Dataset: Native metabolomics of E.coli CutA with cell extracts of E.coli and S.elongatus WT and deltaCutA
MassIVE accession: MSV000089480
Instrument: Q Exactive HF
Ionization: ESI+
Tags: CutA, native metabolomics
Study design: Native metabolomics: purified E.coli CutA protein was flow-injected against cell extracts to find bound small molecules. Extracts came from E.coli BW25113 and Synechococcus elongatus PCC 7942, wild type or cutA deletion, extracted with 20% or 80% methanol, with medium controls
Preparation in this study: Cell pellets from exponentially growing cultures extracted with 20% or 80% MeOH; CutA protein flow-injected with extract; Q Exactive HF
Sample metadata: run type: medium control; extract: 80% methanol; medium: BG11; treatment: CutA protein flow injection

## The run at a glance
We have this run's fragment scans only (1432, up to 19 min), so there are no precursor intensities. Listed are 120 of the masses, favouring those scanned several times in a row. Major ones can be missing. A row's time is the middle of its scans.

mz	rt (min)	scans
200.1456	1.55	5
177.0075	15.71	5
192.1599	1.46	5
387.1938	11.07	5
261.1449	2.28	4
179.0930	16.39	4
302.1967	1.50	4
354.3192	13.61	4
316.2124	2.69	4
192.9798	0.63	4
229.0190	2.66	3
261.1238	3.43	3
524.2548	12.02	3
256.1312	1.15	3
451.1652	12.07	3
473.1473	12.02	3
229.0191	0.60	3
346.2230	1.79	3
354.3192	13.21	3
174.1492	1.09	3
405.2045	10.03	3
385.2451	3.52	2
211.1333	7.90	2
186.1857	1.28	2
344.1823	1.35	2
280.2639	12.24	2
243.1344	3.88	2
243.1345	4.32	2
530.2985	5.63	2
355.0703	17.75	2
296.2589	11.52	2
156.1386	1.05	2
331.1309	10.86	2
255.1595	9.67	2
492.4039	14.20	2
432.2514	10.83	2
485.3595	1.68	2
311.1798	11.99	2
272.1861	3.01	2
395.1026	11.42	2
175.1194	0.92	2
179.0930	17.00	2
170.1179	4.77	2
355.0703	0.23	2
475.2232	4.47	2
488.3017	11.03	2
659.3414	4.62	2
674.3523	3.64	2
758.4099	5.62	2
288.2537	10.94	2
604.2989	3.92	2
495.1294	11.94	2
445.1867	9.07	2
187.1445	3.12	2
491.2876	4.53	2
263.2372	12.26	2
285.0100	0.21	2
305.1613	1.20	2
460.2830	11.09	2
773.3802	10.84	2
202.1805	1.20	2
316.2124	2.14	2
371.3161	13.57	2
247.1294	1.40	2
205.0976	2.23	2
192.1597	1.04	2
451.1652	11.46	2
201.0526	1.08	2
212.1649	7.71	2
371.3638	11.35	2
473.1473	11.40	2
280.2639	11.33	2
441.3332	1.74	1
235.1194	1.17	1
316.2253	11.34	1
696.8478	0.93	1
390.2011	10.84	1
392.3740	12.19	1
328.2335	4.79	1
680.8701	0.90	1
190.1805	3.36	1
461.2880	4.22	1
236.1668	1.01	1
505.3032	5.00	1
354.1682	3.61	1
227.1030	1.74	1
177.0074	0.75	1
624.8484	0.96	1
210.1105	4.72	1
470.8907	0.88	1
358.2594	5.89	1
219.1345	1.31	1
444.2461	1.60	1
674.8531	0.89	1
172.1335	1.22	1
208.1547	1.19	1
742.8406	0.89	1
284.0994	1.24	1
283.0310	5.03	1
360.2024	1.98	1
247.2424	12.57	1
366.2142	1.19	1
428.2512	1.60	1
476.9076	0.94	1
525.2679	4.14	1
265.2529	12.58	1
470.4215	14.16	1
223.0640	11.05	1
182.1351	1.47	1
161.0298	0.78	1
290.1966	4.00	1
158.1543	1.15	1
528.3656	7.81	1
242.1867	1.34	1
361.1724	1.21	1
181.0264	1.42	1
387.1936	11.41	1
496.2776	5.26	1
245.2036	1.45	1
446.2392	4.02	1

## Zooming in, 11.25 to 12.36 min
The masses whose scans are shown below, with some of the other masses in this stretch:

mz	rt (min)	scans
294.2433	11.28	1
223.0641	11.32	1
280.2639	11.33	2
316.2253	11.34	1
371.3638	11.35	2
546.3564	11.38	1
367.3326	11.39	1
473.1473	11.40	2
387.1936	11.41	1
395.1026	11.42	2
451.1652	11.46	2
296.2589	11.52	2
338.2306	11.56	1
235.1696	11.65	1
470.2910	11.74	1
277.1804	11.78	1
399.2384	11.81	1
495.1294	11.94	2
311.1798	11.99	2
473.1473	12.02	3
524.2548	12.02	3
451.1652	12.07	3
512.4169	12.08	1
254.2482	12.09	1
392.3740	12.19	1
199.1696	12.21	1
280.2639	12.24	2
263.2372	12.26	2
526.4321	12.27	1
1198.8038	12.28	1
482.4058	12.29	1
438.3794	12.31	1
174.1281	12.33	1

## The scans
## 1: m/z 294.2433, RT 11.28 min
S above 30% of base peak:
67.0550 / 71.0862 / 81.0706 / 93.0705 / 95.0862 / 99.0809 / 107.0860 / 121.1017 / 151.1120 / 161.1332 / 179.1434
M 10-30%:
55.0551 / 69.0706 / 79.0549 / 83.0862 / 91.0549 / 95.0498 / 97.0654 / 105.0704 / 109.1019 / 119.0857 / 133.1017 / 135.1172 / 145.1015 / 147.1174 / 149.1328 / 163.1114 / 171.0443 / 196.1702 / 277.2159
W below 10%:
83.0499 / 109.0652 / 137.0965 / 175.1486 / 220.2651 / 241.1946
The ion is C18H32NO2+. Estimated probability 0.99.
Peak assignments: 196.1702 C12H22NO+ (C6H10O lost) | 179.1434 C12H19O+ | 175.1486 C13H19+ | 163.1114 C11H15O+ | 161.1332 C12H17+ | 151.1120 C10H15O+ | 149.1328 C11H17+ | 147.1174 C11H15+ | 145.1015 C11H13+ | 137.0965 C9H13O+ | 135.1172 C10H15+ | 133.1017 C10H13+ | 121.1017 C9H13+ | 119.0857 C9H11+ | 109.1019 C8H13+ | 109.0652 C7H9O+ | 107.0860 C8H11+ | 105.0704 C8H9+ | 99.0809 C6H11O+ | 97.0654 C6H9O+ | 95.0862 C7H11+ | 95.0498 C6H7O+ | 93.0705 C7H9+ | 91.0549 C7H7+ | 83.0862 C6H11+ | 83.0499 C5H7O+ | 81.0706 C6H9+ | 79.0549 C6H7+ | 71.0862 C5H11+ | 69.0706 C5H9+ | 67.0550 C5H7+ | 55.0551 C4H7+

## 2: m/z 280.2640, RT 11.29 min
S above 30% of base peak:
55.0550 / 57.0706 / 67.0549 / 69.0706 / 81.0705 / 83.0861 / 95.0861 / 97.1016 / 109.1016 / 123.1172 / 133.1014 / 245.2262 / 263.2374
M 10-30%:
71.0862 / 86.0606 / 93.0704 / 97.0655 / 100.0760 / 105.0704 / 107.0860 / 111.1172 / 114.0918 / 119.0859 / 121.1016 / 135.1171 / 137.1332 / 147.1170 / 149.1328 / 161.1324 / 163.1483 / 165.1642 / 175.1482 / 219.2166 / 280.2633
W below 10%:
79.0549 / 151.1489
The ion is C18H34NO+. Estimated probability 1.00. Class: Fatty Acyls.
Peak assignments: 280.2633 precursor | 263.2374 C18H31O+ (NH3 lost) | 165.1642 C12H21+ | 163.1483 C12H19+ | 151.1489 C11H19+ | 149.1328 C11H17+ | 147.1170 C11H15+ | 137.1332 C10H17+ | 135.1171 C10H15+ | 133.1014 C10H13+ | 123.1172 C9H15+ | 121.1016 C9H13+ | 119.0859 C9H11+ | 114.0918 C6H12NO+ | 111.1172 C8H15+ | 109.1016 C8H13+ | 107.0860 C8H11+ | 105.0704 C8H9+ | 100.0760 C5H10NO+ | 97.1016 C7H13+ | 97.0655 C6H9O+ | 95.0861 C7H11+ | 93.0704 C7H9+ | 86.0606 C4H8NO+ | 83.0861 C6H11+ | 81.0705 C6H9+ | 79.0549 C6H7+ | 71.0862 C5H11+ | 69.0706 C5H9+ | 67.0549 C5H7+ | 57.0706 C4H9+ | 55.0550 C4H7+

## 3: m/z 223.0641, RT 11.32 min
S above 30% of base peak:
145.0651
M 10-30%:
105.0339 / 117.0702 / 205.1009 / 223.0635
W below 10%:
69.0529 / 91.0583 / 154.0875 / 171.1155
Small ions: 145.0651 C10H9O+, 117.0702 C9H9+.

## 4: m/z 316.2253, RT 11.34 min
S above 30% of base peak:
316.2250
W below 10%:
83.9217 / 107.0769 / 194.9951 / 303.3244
The ion is C18H31NNaO2+. Another ion of the same compound would help confirm this.

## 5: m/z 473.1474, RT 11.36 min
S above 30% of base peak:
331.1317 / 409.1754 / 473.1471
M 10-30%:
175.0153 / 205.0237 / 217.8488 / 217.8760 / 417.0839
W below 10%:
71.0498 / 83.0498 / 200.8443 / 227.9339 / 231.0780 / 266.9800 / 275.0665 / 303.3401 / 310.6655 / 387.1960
Small ions: 83.0498 C5H7O+, 71.0498 C4H7O+.

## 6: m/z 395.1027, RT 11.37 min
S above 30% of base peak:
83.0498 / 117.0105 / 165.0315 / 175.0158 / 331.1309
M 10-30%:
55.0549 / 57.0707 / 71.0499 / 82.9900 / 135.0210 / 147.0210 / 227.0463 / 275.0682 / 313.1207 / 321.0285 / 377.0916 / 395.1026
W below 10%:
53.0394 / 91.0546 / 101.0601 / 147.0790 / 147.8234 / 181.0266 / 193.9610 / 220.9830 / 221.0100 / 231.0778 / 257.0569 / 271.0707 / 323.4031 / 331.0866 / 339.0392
Precursor loses H2O to 377.0916. Small ions: 101.0601 C5H9O2+, 83.0498 C5H7O+, 71.0499 C4H7O+.

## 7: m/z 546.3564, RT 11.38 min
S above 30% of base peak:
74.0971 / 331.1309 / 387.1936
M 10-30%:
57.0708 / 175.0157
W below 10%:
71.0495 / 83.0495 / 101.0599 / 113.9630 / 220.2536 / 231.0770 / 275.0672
Ranked ion formulas (unconfirmed): C28H53NO7P+ 0.77. Top candidate: [M+H]+ of C28H52NO7P. If C28H53NO7P+: peaks explained: 387.1936 C19H32O6P+, 331.1309 C15H24O6P+, 175.0157 C6H8O4P+, 101.0599 C5H9O2+, 83.0495 C5H7O+, 74.0971 C4H12N+, 57.0708 C4H9+.

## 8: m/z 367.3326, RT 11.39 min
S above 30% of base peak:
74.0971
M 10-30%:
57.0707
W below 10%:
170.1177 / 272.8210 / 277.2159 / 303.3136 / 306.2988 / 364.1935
Tentative composition C22H43N2O2+. Estimated probability 0.68.
Possible structures for C22H42N2O2 [M+H]+ (probability): N',N'-diethyloctadec-9-enediamide, CCN(CC)C(=O)CCCCCCCC=CCCCCCCCC(N)=O, p=9% | other, p=91%
Peak assignments: 74.0971 C4H12N+ | 57.0707 C4H9+

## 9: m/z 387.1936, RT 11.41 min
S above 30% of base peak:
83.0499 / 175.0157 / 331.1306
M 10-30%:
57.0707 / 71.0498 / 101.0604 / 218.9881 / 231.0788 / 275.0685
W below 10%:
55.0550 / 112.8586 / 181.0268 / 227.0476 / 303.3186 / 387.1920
Tentative composition C21H27N2O5+. Estimated probability 0.75.
Peak assignments: 387.1920 precursor | 331.1306 C17H19N2O5+ (C4H8 lost) | 101.0604 C5H9O2+ | 83.0499 C5H7O+ | 71.0498 C4H7O+ | 57.0707 C4H9+

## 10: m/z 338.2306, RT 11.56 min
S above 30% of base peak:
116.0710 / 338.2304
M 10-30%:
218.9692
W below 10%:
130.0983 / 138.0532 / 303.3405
C17H33NNaO4+; most likely C17H33NO4 as [M+Na]+. No structure assigned. Estimated probability 0.92. Class: Fatty Acyls. Another ion of the same compound would help confirm this.
Peak assignments: 338.2304 precursor | 138.0532 C5H9NNaO2+ | 116.0710 C5H10NO2+

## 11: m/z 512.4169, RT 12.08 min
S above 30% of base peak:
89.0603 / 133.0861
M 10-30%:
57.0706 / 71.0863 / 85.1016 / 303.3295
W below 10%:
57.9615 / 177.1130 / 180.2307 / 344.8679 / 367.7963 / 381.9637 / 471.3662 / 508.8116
C26H58NO8+; most likely C26H54O8 as [M+NH4]+. No structure assigned. Estimated probability 0.94. Class: Organooxygen compounds.
Possible structures for C26H54O8 [M+NH4]+ (probability): Dodecylheptaglycol, CCCCCCCCCCCCOCCOCCOCCOCCOCCOCCOCCO, p=52% | other, p=48%
Peak assignments: 177.1130 C8H17O4+ | 133.0861 C6H13O3+ | 89.0603 C4H9O2+ | 85.1016 C6H13+ | 71.0863 C5H11+ | 57.0706 C4H9+

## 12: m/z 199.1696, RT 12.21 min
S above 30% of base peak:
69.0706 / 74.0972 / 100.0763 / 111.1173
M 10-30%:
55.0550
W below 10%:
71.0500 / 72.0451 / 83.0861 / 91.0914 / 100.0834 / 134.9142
The ion is C12H23O2+.

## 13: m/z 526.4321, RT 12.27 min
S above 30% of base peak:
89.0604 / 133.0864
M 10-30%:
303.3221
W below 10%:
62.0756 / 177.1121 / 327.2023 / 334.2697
C27H60NO8+; most likely C27H56O8 as [M+NH4]+. No structure assigned. Estimated probability 0.96. Class: Organooxygen compounds.
Possible structures for C27H56O8 [M+NH4]+ (probability): CCCCCCCCCCCCCOCCOCCOCCOCCOCCOCCOCCO, p=19% | CCCCCCCCCCCC(C)OCCOCCOCCOCCOCCOCCOCCO (in silico), p=10% | other, p=71%
Peak assignments: 327.2023 C14H31O8+

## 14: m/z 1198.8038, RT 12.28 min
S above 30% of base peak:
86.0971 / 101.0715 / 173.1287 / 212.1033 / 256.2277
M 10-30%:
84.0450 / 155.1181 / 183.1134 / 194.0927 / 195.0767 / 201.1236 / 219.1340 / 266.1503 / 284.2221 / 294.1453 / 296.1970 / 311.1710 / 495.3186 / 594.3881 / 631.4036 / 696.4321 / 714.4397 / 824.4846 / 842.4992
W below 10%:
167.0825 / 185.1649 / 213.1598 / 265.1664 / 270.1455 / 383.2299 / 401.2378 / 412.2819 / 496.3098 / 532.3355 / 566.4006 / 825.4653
Small ions: 173.1287 C8H17N2O2+, 167.0825 C8H11N2O2+, 155.1181 C8H15N2O+, 101.0715 C4H9N2O+, 86.0971 C5H12N+, 84.0450 C4H6NO+.

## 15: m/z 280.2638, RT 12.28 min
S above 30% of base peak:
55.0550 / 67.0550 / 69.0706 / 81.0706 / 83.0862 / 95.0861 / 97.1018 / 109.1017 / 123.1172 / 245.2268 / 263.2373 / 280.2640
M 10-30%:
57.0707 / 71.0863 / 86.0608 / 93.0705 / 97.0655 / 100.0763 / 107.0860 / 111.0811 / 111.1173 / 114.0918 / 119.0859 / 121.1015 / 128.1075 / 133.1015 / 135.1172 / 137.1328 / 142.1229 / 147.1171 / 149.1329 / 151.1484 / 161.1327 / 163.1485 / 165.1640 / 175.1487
The ion is C18H34NO+. Estimated probability 1.00. Class: Fatty Acyls.
Peak assignments: 280.2640 precursor | 263.2373 C18H31O+ (NH3 lost) | 245.2268 C18H29+ (H2O + NH3 lost) | 165.1640 C12H21+ | 163.1485 C12H19+ | 151.1484 C11H19+ | 149.1329 C11H17+ | 147.1171 C11H15+ | 142.1229 C8H16NO+ | 137.1328 C10H17+ | 135.1172 C10H15+ | 133.1015 C10H13+ | 128.1075 C7H14NO+ | 123.1172 C9H15+ | 121.1015 C9H13+ | 119.0859 C9H11+ | 114.0918 C6H12NO+ | 111.1173 C8H15+ | 111.0811 C7H11O+ | 109.1017 C8H13+ | 107.0860 C8H11+ | 100.0763 C5H10NO+ | 97.1018 C7H13+ | 97.0655 C6H9O+ | 95.0861 C7H11+ | 93.0705 C7H9+ | 86.0608 C4H8NO+ | 83.0862 C6H11+ | 81.0706 C6H9+ | 71.0863 C5H11+ | 69.0706 C5H9+ | 67.0550 C5H7+ | 57.0707 C4H9+ | 55.0550 C4H7+

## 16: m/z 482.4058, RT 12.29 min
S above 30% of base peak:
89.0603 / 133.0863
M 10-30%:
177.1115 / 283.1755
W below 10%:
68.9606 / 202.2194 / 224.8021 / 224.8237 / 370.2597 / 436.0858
C25H56NO7+; most likely C25H52O7 as [M+NH4]+. No structure assigned. Estimated probability 0.92. Class: Organooxygen compounds.
Possible structures for C25H52O7 [M+NH4]+ (probability): CCCCCCCCCCCCCOCCOCCOCCOCCOCCOCCO, p=28% | CCCCCCCCCCCC(C)OCCOCCOCCOCCOCCOCCO (in silico), p=6% | other, p=66%
Peak assignments: 283.1755 C12H27O7+

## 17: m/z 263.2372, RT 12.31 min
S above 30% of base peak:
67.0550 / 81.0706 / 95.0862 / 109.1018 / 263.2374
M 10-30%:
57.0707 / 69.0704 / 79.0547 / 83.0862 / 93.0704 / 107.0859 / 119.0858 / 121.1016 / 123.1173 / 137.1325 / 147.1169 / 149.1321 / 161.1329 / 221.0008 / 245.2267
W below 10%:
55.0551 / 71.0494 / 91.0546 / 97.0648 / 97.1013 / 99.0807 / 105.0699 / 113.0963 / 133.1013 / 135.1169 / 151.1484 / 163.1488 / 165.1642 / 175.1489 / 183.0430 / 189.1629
The ion is C18H31O+. Estimated probability 1.00. Class: Fatty Acyls.
Peak assignments: 263.2374 precursor | 245.2267 C18H29+ (H2O lost) | 175.1489 C13H19+ (C5H12O lost) | 165.1642 C12H21+ (C6H10O lost) | 163.1488 C12H19+ | 161.1329 C12H17+ | 151.1484 C11H19+ | 149.1321 C11H17+ | 147.1169 C11H15+ | 137.1325 C10H17+ | 135.1169 C10H15+ | 133.1013 C10H13+ | 123.1173 C9H15+ | 121.1016 C9H13+ | 119.0858 C9H11+ | 113.0963 C7H13O+ | 109.1018 C8H13+ | 107.0859 C8H11+ | 105.0699 C8H9+ | 99.0807 C6H11O+ | 97.1013 C7H13+ | 97.0648 C6H9O+ | 95.0862 C7H11+ | 93.0704 C7H9+ | 91.0546 C7H7+ | 83.0862 C6H11+ | 81.0706 C6H9+ | 79.0547 C6H7+ | 71.0494 C4H7O+ | 69.0704 C5H9+ | 67.0550 C5H7+ | 57.0707 C4H9+ | 55.0551 C4H7+

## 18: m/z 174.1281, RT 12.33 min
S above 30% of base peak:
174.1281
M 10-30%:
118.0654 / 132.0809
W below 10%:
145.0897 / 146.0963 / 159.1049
C12H16N+; most likely C12H15N as [M+H]+. No structure assigned. Estimated probability 0.97.
Possible structures for C12H15N [M+H]+ (probability): 2,2,4-Trimethyl-1,2-dihydroquinoline, CC1=CC(C)(C)Nc2ccccc21, p=47% | other, p=53%
Peak assignments: 174.1281 precursor | 159.1049 C11H13N+• | 146.0963 C10H12N+ (C2H4 lost) | 145.0897 C10H11N+• | 132.0809 C9H10N+ (C3H6 lost) | 118.0654 C8H8N+ (C4H8 lost)

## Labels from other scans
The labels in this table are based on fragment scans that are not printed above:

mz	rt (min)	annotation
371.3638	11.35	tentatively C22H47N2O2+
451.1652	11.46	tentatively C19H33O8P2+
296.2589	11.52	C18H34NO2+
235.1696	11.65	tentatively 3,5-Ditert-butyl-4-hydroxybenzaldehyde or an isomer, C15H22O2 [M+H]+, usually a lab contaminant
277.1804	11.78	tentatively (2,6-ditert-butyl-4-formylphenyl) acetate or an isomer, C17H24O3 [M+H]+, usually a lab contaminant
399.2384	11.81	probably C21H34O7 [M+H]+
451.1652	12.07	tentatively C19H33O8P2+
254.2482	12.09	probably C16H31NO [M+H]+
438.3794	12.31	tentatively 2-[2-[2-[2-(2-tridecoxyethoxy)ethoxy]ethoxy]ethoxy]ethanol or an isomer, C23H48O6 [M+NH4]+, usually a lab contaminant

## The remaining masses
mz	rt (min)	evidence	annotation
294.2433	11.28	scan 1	C18H32NO2+
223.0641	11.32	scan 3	unknown
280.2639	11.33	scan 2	C18H34NO+
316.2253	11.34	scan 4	probably C18H31NNaO2+
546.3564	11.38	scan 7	unknown
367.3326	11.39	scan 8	tentatively C22H43N2O2+
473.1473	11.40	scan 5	unknown
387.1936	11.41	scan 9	tentatively C21H27N2O5+
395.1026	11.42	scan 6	unknown
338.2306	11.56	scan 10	probably C17H33NO4 [M+Na]+
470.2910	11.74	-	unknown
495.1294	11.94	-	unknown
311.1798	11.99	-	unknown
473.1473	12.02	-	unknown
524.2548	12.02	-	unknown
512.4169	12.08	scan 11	probably C26H54O8 [M+NH4]+
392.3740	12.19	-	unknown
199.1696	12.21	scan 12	probably C12H23O2+
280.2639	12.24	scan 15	C18H34NO+
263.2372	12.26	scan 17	C18H31O+
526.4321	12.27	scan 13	probably C27H56O8 [M+NH4]+
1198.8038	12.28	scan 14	unknown
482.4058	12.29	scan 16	probably C25H52O7 [M+NH4]+
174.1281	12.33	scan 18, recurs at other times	probably C12H15N [M+H]+ (perhaps background, or a peak's tail)